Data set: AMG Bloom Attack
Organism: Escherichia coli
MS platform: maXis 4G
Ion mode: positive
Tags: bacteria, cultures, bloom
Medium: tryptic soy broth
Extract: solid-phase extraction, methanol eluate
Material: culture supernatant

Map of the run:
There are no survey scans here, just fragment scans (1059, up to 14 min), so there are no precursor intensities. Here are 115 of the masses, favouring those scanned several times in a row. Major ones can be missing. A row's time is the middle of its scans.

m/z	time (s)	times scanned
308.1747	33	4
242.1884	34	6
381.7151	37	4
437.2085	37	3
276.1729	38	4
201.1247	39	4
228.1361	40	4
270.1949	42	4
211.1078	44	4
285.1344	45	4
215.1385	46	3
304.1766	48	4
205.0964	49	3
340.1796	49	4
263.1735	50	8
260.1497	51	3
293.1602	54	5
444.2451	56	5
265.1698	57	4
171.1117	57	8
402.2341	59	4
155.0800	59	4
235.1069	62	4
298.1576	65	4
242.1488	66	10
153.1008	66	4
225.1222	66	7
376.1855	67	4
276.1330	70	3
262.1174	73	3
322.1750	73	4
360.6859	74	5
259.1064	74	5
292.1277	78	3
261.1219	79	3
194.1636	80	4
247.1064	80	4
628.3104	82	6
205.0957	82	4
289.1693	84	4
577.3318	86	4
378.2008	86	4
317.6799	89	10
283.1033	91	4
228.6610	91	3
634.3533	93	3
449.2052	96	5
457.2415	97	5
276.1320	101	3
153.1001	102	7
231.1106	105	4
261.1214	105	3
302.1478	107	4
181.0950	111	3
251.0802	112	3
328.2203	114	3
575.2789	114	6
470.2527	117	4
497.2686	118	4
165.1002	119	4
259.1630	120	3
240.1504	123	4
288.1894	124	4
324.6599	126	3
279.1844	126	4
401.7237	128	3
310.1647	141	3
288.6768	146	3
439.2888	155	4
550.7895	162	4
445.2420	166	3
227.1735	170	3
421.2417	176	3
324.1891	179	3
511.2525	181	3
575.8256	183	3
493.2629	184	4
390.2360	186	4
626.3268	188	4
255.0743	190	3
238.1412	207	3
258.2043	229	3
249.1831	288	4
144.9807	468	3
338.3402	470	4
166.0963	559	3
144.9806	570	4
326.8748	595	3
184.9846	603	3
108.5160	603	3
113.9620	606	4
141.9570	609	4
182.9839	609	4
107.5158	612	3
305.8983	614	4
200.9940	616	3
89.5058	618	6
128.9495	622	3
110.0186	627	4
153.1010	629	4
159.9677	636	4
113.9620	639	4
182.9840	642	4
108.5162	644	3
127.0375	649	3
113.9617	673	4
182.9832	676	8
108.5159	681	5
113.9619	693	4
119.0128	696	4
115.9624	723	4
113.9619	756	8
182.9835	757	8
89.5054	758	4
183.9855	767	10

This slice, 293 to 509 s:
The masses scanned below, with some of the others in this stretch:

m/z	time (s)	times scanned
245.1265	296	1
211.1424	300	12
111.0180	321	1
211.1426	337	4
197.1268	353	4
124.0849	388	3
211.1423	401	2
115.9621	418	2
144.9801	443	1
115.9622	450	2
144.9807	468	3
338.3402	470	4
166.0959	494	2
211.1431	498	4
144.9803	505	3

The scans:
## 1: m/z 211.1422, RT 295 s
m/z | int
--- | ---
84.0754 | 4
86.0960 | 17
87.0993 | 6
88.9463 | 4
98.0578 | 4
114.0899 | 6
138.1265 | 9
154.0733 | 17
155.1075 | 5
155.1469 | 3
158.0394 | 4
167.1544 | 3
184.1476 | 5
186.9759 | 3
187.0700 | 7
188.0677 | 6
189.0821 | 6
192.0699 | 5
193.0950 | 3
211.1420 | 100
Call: The ion is C11H19N2O2+. A better scan would help confirm this.

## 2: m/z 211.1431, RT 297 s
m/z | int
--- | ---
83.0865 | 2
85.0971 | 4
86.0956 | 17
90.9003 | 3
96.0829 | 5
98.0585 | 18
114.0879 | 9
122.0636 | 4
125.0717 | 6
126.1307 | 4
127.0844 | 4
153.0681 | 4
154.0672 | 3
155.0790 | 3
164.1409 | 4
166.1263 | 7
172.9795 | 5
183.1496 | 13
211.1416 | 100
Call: Tentatively Cyclo(proline-leucine), CC(C)CC1NC(=O)C2CCCN2C1=O or a related isomer (C11H18N2O2, [M+H]+).

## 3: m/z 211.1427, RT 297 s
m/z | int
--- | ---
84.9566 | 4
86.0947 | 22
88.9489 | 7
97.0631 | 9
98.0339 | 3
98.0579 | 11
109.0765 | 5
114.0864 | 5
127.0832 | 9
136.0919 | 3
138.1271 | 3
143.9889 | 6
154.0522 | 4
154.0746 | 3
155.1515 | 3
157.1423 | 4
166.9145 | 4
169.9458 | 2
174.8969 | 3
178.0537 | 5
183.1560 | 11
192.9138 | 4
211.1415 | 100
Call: The ion is C11H19N2O2+. A better scan would help confirm this.

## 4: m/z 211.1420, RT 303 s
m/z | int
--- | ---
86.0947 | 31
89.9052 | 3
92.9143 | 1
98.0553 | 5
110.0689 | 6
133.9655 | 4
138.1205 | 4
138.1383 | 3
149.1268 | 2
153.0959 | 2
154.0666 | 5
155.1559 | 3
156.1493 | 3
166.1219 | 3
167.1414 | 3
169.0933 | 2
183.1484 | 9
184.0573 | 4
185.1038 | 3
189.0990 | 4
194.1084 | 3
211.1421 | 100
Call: Tentatively Cyclo(proline-leucine), CC(C)CC1NC(=O)C2CCCN2C1=O or a related isomer (C11H18N2O2, [M+H]+). Confidence 0.58. Likely class: Carboxylic acids and derivatives. A better scan would help confirm this.
Annotated peaks: 211.1421 = precursor; 183.1484 = C10H19N2O+; 166.1219 = C10H16NO+; 86.0947 = C5H12N+
Candidates for C11H18N2O2 [M+H]+, with the chance of each: Cyclo(proline-leucine), CC(C)CC1NC(=O)C2CCCN2C1=O: 35%; CCCCC1NC(=O)C2CCCN2C1=O: 8%; none of these: 57%

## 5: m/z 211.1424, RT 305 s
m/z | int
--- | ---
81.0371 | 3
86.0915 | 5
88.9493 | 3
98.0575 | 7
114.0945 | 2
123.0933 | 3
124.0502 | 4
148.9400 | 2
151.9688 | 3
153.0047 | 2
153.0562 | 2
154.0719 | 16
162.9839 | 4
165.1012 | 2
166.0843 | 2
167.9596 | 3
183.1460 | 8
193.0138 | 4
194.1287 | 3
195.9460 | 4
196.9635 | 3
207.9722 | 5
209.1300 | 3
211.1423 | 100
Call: The ion is C11H19N2O2+. A better scan would help confirm this.

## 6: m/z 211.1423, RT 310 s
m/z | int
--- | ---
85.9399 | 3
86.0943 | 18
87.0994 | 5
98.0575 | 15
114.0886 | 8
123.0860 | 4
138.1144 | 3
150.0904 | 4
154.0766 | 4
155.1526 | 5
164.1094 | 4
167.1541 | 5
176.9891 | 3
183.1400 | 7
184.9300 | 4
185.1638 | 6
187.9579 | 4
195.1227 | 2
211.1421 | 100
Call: The ion is C11H19N2O2+. A better scan would help confirm this.

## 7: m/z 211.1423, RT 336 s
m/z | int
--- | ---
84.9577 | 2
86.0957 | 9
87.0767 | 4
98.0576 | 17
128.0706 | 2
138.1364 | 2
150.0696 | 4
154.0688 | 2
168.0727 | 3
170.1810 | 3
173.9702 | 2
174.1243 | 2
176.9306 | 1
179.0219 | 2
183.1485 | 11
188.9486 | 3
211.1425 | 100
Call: The ion is C11H19N2O2+. A better scan would help confirm this.

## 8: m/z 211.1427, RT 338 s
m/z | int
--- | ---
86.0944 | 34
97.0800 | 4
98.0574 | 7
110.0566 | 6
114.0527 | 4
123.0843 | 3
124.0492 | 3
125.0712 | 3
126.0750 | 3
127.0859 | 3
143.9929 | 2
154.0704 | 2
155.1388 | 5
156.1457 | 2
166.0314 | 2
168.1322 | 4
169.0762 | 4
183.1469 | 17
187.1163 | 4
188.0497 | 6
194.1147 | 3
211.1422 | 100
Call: Ion formula probably C11H19N2O2+.

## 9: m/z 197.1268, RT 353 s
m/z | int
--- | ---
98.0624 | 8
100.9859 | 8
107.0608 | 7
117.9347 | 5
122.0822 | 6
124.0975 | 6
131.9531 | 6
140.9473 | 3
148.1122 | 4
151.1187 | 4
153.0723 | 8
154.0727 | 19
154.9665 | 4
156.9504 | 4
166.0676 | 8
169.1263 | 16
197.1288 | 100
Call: Ion formula probably C10H17N2O2+. A better scan would help confirm this.

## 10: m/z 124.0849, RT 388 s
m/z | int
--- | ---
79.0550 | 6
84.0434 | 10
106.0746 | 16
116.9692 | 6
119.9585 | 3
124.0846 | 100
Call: Precursor loses H2O to 106.0746.

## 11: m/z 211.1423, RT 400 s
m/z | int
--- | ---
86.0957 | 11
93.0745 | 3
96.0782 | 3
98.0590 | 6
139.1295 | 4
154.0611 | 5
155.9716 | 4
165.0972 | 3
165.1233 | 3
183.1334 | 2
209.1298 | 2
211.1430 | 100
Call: The ion is C11H19N2O2+. A better scan would help confirm this.

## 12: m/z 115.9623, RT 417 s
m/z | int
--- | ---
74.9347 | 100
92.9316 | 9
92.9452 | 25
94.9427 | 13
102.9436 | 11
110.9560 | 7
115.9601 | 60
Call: Likely inorganic or metal-containing ion. Confidence 0.80.

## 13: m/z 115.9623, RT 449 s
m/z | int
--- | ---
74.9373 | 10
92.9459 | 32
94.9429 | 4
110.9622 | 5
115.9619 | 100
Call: Likely inorganic or metal-containing ion. Confidence 0.80.

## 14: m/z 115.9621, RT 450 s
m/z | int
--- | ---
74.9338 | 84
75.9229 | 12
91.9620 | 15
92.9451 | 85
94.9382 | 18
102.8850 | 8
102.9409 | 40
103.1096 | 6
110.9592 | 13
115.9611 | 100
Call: Likely inorganic or metal-containing ion. Confidence 0.80.

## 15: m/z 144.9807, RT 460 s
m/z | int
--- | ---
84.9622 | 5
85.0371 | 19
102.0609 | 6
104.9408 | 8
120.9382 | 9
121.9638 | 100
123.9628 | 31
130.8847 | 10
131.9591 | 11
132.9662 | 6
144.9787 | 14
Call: Likely inorganic or metal-containing ion. Confidence 0.80.

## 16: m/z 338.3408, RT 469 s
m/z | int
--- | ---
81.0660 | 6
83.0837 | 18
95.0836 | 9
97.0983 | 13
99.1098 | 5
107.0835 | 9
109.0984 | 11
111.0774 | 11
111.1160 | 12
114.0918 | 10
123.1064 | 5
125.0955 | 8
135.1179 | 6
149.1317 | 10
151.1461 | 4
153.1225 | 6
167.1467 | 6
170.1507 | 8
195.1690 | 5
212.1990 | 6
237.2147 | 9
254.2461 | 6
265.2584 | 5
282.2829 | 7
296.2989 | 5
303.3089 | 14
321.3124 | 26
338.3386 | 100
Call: Likely the lipid FA 22:1 amide (C22H43NO, [M+H]+).

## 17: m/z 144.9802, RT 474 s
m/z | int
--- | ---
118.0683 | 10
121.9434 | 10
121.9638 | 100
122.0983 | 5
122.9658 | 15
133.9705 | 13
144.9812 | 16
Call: Ion formula probably C2H7ClO3P+. A better scan would help confirm this. Much of the strong signal is not assigned to this ion.

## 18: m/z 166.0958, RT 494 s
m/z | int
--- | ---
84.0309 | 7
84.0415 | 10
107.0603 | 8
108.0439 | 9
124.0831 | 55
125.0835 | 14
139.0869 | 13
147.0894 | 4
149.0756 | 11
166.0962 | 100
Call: Ion formula probably C8H12N3O+. A better scan would help confirm this.

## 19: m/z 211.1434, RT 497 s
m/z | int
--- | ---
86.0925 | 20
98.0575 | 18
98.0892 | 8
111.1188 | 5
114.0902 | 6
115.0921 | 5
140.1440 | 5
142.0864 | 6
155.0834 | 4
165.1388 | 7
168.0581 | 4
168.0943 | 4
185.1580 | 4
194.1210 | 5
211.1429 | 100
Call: The ion is C11H19N2O2+. A better scan would help confirm this.

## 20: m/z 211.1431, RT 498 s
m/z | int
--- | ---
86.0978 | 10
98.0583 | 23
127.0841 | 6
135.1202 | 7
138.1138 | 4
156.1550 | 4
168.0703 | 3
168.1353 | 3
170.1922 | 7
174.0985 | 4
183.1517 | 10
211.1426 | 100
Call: Ion formula probably C11H19N2O2+.

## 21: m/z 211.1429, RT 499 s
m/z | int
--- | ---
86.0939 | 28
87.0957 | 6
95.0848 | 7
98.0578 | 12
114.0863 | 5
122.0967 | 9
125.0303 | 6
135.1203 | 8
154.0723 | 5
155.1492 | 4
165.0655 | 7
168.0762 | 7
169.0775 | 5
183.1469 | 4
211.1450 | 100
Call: The ion is C11H19N2O2+. A better scan would help confirm this.

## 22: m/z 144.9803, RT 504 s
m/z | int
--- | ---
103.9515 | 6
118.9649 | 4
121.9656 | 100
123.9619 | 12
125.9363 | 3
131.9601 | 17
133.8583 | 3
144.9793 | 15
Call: Ion formula probably C2H7ClO3P+. A better scan would help confirm this. Much of the strong signal is not assigned to this ion.

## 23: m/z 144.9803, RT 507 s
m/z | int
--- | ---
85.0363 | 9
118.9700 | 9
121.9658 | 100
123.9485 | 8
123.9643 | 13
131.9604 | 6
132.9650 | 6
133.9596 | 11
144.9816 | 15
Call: Ion formula probably C2H7ClO3P+. A better scan would help confirm this. Much of the strong signal is not assigned to this ion.

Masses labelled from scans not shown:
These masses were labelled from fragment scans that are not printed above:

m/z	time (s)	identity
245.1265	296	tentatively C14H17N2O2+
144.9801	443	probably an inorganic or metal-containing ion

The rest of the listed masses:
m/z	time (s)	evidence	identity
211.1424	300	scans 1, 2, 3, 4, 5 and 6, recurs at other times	tentatively Cyclo(proline-leucine) or an isomer, C11H18N2O2 [M+H]+ (perhaps background, or a peak's tail)
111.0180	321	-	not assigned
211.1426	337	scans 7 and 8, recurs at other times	probably C11H19N2O2+ (perhaps background, or a peak's tail)
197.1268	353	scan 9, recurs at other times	tentatively C10H17N2O2+ (perhaps background, or a peak's tail)
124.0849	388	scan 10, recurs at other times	not assigned (perhaps background, or a peak's tail)
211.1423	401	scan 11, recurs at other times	probably C11H19N2O2+ (perhaps background, or a peak's tail)
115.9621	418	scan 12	probably an inorganic or metal-containing ion
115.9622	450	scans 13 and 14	probably an inorganic or metal-containing ion
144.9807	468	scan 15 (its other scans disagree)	probably an inorganic or metal-containing ion
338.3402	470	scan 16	likely FA 22:1 amide, C22H43NO [M+H]+, usually a lab contaminant
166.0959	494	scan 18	tentatively C8H12N3O+
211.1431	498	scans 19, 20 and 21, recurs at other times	probably C11H19N2O2+ (perhaps background, or a peak's tail)
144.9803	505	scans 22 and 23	tentatively C2H7ClO3P+ (the spectrum may be mixed)